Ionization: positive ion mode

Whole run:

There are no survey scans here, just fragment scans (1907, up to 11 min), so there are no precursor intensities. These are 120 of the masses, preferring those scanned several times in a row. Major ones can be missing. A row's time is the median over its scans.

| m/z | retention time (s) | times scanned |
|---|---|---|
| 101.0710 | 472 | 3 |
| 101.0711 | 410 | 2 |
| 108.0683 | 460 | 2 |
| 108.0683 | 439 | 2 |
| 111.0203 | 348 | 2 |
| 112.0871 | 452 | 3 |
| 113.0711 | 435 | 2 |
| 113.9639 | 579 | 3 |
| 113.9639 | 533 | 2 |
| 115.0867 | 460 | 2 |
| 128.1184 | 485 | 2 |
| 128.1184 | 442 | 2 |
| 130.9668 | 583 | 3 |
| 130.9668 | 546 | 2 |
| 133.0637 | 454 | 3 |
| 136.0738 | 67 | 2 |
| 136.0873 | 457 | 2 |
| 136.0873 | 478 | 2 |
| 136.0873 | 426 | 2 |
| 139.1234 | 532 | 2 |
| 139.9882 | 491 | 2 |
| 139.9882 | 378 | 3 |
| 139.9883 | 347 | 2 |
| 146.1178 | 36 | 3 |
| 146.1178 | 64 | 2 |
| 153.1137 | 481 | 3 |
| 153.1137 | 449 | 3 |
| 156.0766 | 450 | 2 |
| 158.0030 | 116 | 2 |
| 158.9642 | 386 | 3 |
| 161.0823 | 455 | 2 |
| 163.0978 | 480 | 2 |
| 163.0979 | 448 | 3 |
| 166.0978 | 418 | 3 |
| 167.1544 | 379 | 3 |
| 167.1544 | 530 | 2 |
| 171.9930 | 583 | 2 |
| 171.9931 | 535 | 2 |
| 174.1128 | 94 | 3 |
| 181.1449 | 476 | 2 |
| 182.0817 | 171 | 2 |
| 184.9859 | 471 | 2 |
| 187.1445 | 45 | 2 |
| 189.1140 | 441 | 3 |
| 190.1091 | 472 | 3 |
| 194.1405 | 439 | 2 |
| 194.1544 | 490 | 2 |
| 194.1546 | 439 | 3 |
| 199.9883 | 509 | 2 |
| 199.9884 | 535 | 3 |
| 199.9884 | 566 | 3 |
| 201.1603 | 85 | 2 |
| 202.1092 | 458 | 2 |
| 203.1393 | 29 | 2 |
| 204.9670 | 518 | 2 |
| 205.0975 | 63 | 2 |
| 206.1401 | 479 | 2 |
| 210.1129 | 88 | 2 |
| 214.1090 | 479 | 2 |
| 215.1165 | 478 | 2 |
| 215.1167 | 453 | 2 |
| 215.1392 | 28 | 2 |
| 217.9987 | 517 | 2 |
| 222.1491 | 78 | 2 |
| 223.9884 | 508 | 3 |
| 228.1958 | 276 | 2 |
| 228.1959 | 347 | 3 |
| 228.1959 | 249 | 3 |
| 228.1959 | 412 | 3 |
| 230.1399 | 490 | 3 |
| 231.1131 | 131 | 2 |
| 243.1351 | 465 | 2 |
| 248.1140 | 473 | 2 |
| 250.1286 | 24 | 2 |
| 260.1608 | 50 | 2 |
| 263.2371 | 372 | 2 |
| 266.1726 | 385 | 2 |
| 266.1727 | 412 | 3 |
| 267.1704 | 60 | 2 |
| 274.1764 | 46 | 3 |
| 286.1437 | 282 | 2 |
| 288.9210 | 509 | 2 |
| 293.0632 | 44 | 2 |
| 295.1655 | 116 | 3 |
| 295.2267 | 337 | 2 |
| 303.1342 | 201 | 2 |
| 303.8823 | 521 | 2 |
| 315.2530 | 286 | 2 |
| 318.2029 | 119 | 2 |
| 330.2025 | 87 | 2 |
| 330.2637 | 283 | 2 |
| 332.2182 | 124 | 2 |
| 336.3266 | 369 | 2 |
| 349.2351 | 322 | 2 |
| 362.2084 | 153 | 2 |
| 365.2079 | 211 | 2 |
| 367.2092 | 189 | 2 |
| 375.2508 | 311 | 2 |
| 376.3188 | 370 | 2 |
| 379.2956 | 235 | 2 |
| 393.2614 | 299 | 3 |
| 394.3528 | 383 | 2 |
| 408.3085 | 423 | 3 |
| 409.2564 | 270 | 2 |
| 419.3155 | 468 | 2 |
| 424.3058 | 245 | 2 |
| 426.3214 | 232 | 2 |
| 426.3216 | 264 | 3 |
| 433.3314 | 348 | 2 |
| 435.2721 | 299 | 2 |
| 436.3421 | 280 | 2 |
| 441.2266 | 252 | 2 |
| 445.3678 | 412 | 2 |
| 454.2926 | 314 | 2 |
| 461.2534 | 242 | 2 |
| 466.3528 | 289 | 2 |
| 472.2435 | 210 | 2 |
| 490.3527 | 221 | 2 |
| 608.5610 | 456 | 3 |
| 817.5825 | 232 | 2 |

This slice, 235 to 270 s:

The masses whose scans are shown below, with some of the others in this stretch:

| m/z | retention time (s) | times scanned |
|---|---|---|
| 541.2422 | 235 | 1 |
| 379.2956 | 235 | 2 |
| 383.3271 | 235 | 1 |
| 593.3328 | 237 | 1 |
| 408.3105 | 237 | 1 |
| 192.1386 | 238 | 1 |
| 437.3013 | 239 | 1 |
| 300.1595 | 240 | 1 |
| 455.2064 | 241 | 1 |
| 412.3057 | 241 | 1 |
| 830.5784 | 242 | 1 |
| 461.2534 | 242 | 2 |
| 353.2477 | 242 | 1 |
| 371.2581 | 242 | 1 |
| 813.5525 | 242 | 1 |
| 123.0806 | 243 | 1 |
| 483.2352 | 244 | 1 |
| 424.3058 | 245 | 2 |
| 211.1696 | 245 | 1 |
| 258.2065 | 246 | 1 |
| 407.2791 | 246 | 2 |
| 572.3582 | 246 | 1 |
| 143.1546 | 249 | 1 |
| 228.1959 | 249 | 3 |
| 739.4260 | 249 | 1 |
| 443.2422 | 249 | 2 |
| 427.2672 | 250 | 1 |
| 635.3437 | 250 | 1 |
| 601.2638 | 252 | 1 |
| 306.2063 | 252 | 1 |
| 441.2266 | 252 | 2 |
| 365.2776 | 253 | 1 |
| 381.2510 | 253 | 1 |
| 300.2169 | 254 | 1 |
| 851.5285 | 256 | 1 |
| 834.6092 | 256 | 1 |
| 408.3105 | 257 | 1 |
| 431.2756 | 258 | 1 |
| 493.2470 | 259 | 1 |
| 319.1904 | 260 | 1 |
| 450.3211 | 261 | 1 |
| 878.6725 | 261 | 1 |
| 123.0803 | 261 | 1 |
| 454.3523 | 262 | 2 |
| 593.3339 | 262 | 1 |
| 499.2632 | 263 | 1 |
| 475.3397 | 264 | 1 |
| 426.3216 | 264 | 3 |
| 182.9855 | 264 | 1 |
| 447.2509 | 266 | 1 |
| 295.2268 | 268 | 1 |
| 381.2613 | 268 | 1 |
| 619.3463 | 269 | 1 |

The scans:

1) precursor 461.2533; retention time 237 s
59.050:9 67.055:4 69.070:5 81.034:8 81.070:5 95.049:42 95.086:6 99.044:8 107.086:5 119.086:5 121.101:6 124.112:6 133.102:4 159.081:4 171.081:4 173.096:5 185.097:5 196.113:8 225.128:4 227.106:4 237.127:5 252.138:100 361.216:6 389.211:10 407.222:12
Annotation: Ion C26H37O7+, likely [M+H]+ of C26H36O7; structure open. Much of the strong signal is not assigned to this ion.

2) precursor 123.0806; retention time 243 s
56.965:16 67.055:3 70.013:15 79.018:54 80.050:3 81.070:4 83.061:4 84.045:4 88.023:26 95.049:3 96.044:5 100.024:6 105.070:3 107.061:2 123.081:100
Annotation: Ion C8H11O+, likely [M+H]+ of C8H10O; structure open.

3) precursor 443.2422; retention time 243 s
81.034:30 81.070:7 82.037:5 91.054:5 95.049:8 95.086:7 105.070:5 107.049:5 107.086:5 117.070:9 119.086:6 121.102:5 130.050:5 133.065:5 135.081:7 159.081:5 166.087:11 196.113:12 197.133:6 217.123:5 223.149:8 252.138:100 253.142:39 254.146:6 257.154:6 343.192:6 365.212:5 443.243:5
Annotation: Small ions: 166.087 C9H12NO2+, 135.081 C9H11O+, 130.050 C5H8NO3+, 119.086 C9H11+, 117.070 C9H9+, 107.049 C7H7O+, 105.070 C8H9+, 95.086 C7H11+, 95.049 C6H7O+, 91.054 C7H7+, 81.070 C6H9+, 81.034 C5H5O+. No confident formula. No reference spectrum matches.

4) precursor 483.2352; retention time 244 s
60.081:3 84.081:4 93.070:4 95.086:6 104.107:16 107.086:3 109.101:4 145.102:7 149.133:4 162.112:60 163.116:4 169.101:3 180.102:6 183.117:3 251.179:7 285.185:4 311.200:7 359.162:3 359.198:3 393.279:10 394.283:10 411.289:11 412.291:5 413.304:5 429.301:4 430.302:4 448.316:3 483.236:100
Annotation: Appears at about the same time as scan 1, and the two masses fit one molecule, C26H36O7, as [M+H]+ there and [M+Na]+ here. The ion is then C26H36NaO7+.

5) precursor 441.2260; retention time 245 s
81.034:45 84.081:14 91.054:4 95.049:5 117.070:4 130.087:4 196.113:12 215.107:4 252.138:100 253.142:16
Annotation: Small ions: 84.081 C5H10N+, 81.034 C5H5O+. No confident formula. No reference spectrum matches.

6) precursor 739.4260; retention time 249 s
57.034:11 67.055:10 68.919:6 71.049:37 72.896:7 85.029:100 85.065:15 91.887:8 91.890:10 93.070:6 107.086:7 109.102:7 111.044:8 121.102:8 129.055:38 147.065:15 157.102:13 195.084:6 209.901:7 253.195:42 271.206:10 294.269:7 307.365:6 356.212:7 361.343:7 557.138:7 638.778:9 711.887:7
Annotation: Tentatively CC1OC(OC2C(OC3CCC4(C)C(=CCC5C4CCC4(C)C5CC5OC6(CCC(CO)CO6)C(C)C54)C3)OC(CO)C(O)C2O)C(O)C(O)C1O or a related isomer (C39H62O13, [M+H]+). Class: Steroids and steroid derivatives.
Peak formulas, by exact mass: 57.034 = C3H5O+; 67.055 = C5H7+; 71.049 = C4H7O+; 85.029 = C4H5O2+; 85.065 = C5H9O+; 93.070 = C7H9+; 107.086 = C8H11+; 109.102 = C8H13+; 111.044 = C6H7O2+; 121.102 = C9H13+; 129.055 = C6H9O3+; 147.065 = C6H11O4+; 157.102 = C12H13+; 253.195 = C19H25+; 271.206 = C19H27O+

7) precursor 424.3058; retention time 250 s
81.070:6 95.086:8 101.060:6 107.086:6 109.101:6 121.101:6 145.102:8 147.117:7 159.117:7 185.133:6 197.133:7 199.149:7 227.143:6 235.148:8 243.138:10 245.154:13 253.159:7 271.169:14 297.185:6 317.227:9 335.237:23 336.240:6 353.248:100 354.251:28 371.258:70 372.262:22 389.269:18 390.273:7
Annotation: Likely 7-Ketodeoxycholic acid, CC(CCC(=O)O)C1CCC2C3C(=O)CC4CC(O)CCC4(C)C3CC(O)C12C or a close isomer (C24H38O5, [M+NH4]+). Class: Steroids and steroid derivatives.
Ranked candidates for C24H38O5 [M+NH4]+: 7-Ketodeoxycholic acid, CC(CCC(=O)O)C1CCC2C3C(=O)CC4CC(O)CCC4(C)C3CC(O)C12C 0.45; not listed 0.55
Peak formulas, by exact mass: 81.070 = C6H9+; 95.086 = C7H11+; 101.060 = C5H9O2+; 107.086 = C8H11+; 109.101 = C8H13+; 121.101 = C9H13+; 145.102 = C11H13+; 147.117 = C11H15+; 159.117 = C12H15+; 185.133 = C14H17+; 197.133 = C15H17+; 199.149 = C15H19+; 227.143 = C16H19O+; 335.237 = C24H31O+; 353.248 = C24H33O2+; 371.258 = C24H35O3+ (2 H2O + NH3 lost); 389.269 = C24H37O4+ (H2O + NH3 lost)

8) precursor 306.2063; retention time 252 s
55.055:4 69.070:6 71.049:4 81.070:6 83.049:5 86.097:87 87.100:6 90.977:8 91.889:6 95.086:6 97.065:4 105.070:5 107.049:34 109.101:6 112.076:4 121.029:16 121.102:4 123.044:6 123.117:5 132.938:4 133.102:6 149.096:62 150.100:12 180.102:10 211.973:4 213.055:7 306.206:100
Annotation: Tentative composition C18H28NO3+.
Ranked candidates for C18H27NO3 [M+H]+: O=C(CCCCCCc1ccc(O)c(O)c1)N1CCCCC1 (in silico) 0.15; not listed 0.85
Peak formulas, by exact mass: 55.055 = C4H7+; 69.070 = C5H9+; 71.049 = C4H7O+; 81.070 = C6H9+; 83.049 = C5H7O+; 86.097 = C5H12N+; 95.086 = C7H11+; 97.065 = C6H9O+; 105.070 = C8H9+; 107.049 = C7H7O+ (C11H21NO2 lost); 109.101 = C8H13+ (C10H15NO3 lost); 112.076 = C6H10NO+ (C12H18O2 lost); 121.029 = C7H5O2+ (C11H23NO lost); 121.102 = C9H13+ (C9H15NO3 lost); 123.044 = C7H7O2+ (C11H21NO lost); 123.117 = C9H15+ (C9H13NO3 lost); 133.102 = C10H13+ (C8H15NO3 lost); 149.096 = C10H13O+ (C8H15NO2 lost); 180.102 = C10H14NO2+ (C8H14O lost); 306.206 = precursor

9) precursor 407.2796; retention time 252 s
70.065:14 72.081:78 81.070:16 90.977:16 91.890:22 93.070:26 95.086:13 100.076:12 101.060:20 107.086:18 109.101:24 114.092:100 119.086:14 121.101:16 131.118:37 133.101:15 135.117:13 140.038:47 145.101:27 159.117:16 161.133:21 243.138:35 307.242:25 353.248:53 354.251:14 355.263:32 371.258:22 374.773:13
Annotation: Appears at about the same time as scan 7, and together they fit one molecule, C24H38O5, as [M+NH4]+ there and [M+H]+ here. From this scan alone: Losses from the precursor: 2 H2O to 371.258, 3 H2O to 353.248. Small ions: 161.133 C12H17+, 159.117 C12H15+, 145.101 C11H13+, 135.117 C10H15+, 133.101 C10H13+, 131.118 C6H15N2O+, 121.101 C9H13+, 119.086 C9H11+, 114.092 C6H12NO+, 109.101 C8H13+, 107.086 C8H11+, 101.060 C5H9O2+, 100.076 C5H10NO+, 95.086 C7H11+, 93.070 C7H9+, 81.070 C6H9+, 72.081 C4H10N+, 70.065 C4H8N+. No confident formula. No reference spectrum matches.

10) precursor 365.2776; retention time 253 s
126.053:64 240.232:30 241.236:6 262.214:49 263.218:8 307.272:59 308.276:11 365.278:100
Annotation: [M+Na]+ of C19H38N2O3: Lauramidopropyl betaine, CCCCCCCCCCCC(=O)NCCC[N+](C)(C)CC(=O)[O-], or an isomer much like it. Class: Carboxylic acids and derivatives.
Peak formulas, by exact mass: 126.053 = C4H9NNaO2+; 240.232 = C15H30NO+ (C4H8NNaO2 lost); 262.214 = C15H29NNaO+ (C4H9NO2 lost); 307.272 = C17H36N2NaO+ (C2H2O2 lost); 365.278 = precursor

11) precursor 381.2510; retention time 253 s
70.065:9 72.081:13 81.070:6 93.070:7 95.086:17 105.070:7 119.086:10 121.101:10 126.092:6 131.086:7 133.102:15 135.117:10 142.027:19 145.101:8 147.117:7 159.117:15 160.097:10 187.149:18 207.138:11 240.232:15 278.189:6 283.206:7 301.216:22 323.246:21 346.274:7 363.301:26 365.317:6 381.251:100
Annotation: Elutes with scan 10, and the two masses fit one molecule, C19H38N2O3, as [M+Na]+ there and [M+K]+ here. Going by this scan only: Losses from the precursor: C2H8NO4P to 240.232. Small ions: 160.097 C7H14NO3+, 159.117 C12H15+, 147.117 C11H15+, 145.101 C11H13+, 135.117 C10H15+, 133.102 C10H13+, 131.086 C10H11+, 126.092 C7H12NO+, 121.101 C9H13+, 119.086 C9H11+, 105.070 C8H9+, 95.086 C7H11+, 93.070 C7H9+, 81.070 C6H9+, 72.081 C4H10N+, 70.065 C4H8N+. Often a marker: 70.065 (proline immonium); isomers are possible. No confident formula. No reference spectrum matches.

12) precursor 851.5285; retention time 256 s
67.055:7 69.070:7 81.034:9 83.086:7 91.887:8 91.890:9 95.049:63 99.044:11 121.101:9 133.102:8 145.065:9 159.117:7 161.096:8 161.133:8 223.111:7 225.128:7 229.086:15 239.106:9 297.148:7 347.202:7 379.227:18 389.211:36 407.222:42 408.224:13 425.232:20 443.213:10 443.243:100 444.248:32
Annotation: Small ions: 161.133 C12H17+, 161.096 C11H13O+, 159.117 C12H15+, 133.102 C10H13+, 121.101 C9H13+, 99.044 C5H7O2+, 95.049 C6H7O+, 83.086 C6H11+, 81.034 C5H5O+, 69.070 C5H9+, 67.055 C5H7+. No confident formula. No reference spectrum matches.

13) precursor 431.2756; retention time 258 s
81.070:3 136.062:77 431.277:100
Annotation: Tentative composition C24H40NaO5+. This scan alone may not settle the call.

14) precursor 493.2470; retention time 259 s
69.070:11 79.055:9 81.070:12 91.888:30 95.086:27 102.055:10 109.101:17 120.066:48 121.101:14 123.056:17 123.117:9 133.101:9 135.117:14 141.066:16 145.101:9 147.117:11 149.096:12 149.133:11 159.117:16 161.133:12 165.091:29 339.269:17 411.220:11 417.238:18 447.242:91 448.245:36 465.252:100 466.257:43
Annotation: Losses from the precursor: CO to 465.252, CH2O2 to 447.242. Small ions: 161.133 C12H17+, 159.117 C12H15+, 149.133 C11H17+, 149.096 C10H13O+, 147.117 C11H15+, 145.101 C11H13+, 141.066 C6H9N2O2+, 135.117 C10H15+, 133.101 C10H13+, 123.117 C9H15+, 123.056 C6H7N2O+, 121.101 C9H13+, 120.066 C4H10NO3+, 109.101 C8H13+, 102.055 C4H8NO2+, 95.086 C7H11+, 81.070 C6H9+, 79.055 C6H7+, 69.070 C5H9+. Tentative formulas, best first: C26H38ClN2O5+ 0.08. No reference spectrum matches.

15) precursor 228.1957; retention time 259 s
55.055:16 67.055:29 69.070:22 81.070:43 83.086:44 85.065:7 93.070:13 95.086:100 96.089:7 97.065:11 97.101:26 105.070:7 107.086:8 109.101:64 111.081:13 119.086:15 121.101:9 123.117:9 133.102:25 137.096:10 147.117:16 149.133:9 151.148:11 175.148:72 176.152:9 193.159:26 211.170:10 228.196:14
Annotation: Composition C13H26NO2+; not identified further. Class: Fatty Acyls.
Peak formulas, by exact mass: 55.055 = C4H7+ (C9H19NO2 lost); 67.055 = C5H7+ (C8H19NO2 lost); 69.070 = C5H9+ (C8H17NO2 lost); 81.070 = C6H9+ (C7H17NO2 lost); 83.086 = C6H11+ (C7H15NO2 lost); 85.065 = C5H9O+ (C8H17NO lost); 93.070 = C7H9+; 95.086 = C7H11+ (C6H15NO2 lost); 97.065 = C6H9O+ (C7H17NO lost); 97.101 = C7H13+ (C6H13NO2 lost); 105.070 = C8H9+; 107.086 = C8H11+; 109.101 = C8H13+ (C5H13NO2 lost); 111.081 = C7H11O+ (C6H15NO lost); 119.086 = C9H11+; 121.101 = C9H13+; 123.117 = C9H15+ (C4H11NO2 lost); 133.102 = C10H13+; 147.117 = C11H15+; 149.133 = C11H17+; 151.148 = C11H19+ (C2H7NO2 lost); 175.148 = C13H19+ (2 H2O + NH3 lost); 193.159 = C13H21O+ (H2O + NH3 lost); 211.170 = C13H23O2+ (NH3 lost); 228.196 = precursor

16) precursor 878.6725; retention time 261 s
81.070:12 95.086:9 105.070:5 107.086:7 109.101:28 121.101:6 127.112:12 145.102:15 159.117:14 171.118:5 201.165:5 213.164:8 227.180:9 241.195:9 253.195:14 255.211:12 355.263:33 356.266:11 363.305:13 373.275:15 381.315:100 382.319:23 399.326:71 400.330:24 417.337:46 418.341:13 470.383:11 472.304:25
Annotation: Small ions: 159.117 C12H15+, 145.102 C11H13+, 127.112 C8H15O+, 121.101 C9H13+, 109.101 C8H13+, 107.086 C8H11+, 105.070 C8H9+, 95.086 C7H11+, 81.070 C6H9+. No confident formula. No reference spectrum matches.

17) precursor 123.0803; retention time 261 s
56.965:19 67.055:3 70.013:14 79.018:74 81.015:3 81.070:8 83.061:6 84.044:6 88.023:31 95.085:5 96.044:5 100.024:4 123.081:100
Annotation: Ion C8H11O+, likely [M+H]+ of C8H10O; structure open.
Peak formulas, by exact mass: 67.055 = C5H7+ (C3H4O lost); 79.018 = C5H3O+ (C3H8 lost); 81.070 = C6H9+ (C2H2O lost); 95.085 = C7H11+ (CO lost); 123.081 = precursor

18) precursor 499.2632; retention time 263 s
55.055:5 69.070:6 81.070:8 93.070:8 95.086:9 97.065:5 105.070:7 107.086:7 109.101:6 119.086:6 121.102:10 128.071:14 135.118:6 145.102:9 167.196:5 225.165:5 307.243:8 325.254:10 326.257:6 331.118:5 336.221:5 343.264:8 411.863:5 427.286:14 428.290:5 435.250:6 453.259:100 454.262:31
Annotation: Losses from the precursor: CH2O2 to 453.259. Small ions: 145.102 C11H13+, 135.118 C10H15+, 128.071 C6H10NO2+, 121.102 C9H13+, 119.086 C9H11+, 109.101 C8H13+, 107.086 C8H11+, 105.070 C8H9+, 97.065 C6H9O+, 95.086 C7H11+, 93.070 C7H9+, 81.070 C6H9+, 69.070 C5H9+, 55.055 C4H7+. No confident formula. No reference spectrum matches.

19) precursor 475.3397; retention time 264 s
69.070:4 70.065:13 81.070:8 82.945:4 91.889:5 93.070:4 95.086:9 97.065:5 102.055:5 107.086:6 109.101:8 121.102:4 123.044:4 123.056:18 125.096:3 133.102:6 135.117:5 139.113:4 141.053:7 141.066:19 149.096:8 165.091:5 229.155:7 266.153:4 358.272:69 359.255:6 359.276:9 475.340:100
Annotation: Small ions: 149.096 C10H13O+, 141.066 C6H9N2O2+, 135.117 C10H15+, 133.102 C10H13+, 123.056 C6H7N2O+, 123.044 C7H7O2+, 121.102 C9H13+, 109.101 C8H13+, 107.086 C8H11+, 102.055 C4H8NO2+, 97.065 C6H9O+, 95.086 C7H11+, 93.070 C7H9+, 81.070 C6H9+, 70.065 C4H8N+, 69.070 C5H9+. Often a marker: 70.065 (proline immonium); isomers are possible. No confident formula. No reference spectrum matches.

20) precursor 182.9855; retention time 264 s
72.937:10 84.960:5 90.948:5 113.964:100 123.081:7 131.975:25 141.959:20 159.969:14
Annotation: Reads as inorganic or metal-containing ion.

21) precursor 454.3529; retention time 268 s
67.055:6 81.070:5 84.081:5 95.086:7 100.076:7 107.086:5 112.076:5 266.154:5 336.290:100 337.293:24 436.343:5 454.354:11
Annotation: Tentative composition C26H48NO5+.
Peak formulas, by exact mass: 67.055 = C5H7+; 81.070 = C6H9+; 84.081 = C5H10N+; 95.086 = C7H11+; 100.076 = C5H10NO+; 107.086 = C8H11+; 112.076 = C6H10NO+; 336.290 = C21H38NO2+ (C5H10O3 lost); 436.343 = C26H46NO4+ (H2O lost); 454.354 = precursor

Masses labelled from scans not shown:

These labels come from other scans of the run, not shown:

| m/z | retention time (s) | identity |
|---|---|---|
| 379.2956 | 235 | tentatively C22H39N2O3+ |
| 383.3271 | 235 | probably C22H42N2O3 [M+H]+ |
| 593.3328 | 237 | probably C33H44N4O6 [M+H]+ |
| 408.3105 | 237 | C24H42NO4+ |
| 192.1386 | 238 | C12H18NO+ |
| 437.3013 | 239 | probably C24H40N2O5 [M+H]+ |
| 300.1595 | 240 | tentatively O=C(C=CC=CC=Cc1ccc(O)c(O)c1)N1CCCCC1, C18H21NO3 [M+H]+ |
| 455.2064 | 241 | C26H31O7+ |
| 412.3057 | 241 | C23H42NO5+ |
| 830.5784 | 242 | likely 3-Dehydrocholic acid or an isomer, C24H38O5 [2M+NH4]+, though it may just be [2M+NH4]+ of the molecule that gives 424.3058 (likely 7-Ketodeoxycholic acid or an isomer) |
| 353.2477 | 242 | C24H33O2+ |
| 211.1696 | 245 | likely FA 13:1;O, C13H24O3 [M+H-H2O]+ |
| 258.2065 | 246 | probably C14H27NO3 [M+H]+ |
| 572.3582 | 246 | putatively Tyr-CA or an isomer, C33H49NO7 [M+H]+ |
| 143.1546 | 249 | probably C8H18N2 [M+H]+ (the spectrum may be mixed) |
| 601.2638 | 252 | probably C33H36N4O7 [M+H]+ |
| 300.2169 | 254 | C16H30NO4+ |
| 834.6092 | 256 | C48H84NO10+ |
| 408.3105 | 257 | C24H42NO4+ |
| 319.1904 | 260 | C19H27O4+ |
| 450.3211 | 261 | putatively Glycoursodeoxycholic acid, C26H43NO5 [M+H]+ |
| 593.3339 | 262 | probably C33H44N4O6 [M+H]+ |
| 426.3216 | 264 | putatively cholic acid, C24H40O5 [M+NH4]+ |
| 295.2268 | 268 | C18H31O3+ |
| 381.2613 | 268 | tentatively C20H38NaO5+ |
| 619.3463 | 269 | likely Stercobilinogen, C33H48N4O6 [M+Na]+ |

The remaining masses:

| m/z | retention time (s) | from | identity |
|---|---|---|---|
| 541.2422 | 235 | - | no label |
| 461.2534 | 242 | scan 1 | probably C26H36O7 [M+H]+ (the spectrum may be mixed) |
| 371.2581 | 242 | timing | probably [M+H-2H2O]+ of the molecule that gives 424.3058 (likely 7-Ketodeoxycholic acid or an isomer) |
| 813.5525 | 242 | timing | probably [2M+H]+ of the molecule that gives 424.3058 (likely 7-Ketodeoxycholic acid or an isomer) |
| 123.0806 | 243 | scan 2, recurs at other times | probably C8H10O [M+H]+ (perhaps background, or a peak's tail) |
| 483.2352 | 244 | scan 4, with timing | probably [M+Na]+ of the molecule that gives 461.2534 (C26H36O7) |
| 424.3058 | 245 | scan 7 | likely 7-Ketodeoxycholic acid or an isomer, C24H38O5 [M+NH4]+ |
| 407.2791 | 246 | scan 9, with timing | probably [M+H]+ of the molecule that gives 424.3058 (likely 7-Ketodeoxycholic acid or an isomer) |
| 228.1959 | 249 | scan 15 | C13H26NO2+ |
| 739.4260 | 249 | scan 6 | tentatively CC1OC(OC2C(OC3CCC4(C)C(=CCC5C4CCC4(C)C5CC5OC6(CCC(CO)CO6)C(C)C54)C3)OC(CO)C(O)C2O)C(O)C(O)C1O or an isomer, C39H62O13 [M+H]+ |
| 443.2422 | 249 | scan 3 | no label |
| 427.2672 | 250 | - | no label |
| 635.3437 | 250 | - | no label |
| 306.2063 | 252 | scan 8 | tentatively C18H28NO3+ |
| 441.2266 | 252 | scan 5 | no label |
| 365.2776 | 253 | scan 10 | Lauramidopropyl betaine or an isomer, C19H38N2O3 [M+Na]+, usually a lab contaminant |
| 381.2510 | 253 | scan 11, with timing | probably [M+K]+ of the molecule that gives 365.2776 (Lauramidopropyl betaine or an isomer), usually a lab contaminant |
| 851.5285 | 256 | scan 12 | no label |
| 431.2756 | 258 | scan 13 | tentatively C24H40NaO5+ |
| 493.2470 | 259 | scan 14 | no label |
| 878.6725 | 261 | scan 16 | no label |
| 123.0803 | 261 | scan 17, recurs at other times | probably C8H10O [M+H]+ (perhaps background, or a peak's tail) |
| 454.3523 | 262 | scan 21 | tentatively C26H48NO5+ |
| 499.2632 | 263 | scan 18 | no label |
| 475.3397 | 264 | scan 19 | no label |
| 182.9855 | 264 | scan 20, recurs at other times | probably an inorganic or metal-containing ion (perhaps background, or a peak's tail) |
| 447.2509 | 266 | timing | probably [M+K]+ of the molecule that gives 426.3216 (putatively cholic acid) |

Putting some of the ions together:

- At 242 s, 2 masses probably come from one molecule, C26H36O7: 461.2534 [M+H]+ and 483.2352 [M+Na]+.
- At 245 s, 4 masses probably come from one molecule, likely 7-Ketodeoxycholic acid or an isomer (C24H38O5): 424.3058 [M+NH4]+, 407.2791 [M+H]+, 371.2581 [M+H-2H2O]+ and 813.5525 [2M+H]+.
- At 253 s, 2 masses probably come from one molecule, Lauramidopropyl betaine or an isomer (C19H38N2O3), usually a lab contaminant: 365.2776 [M+Na]+ and 381.2510 [M+K]+.
- At 264 s, 2 masses probably come from one molecule, putatively cholic acid (C24H40O5): 426.3216 [M+NH4]+ and 447.2509 [M+K]+.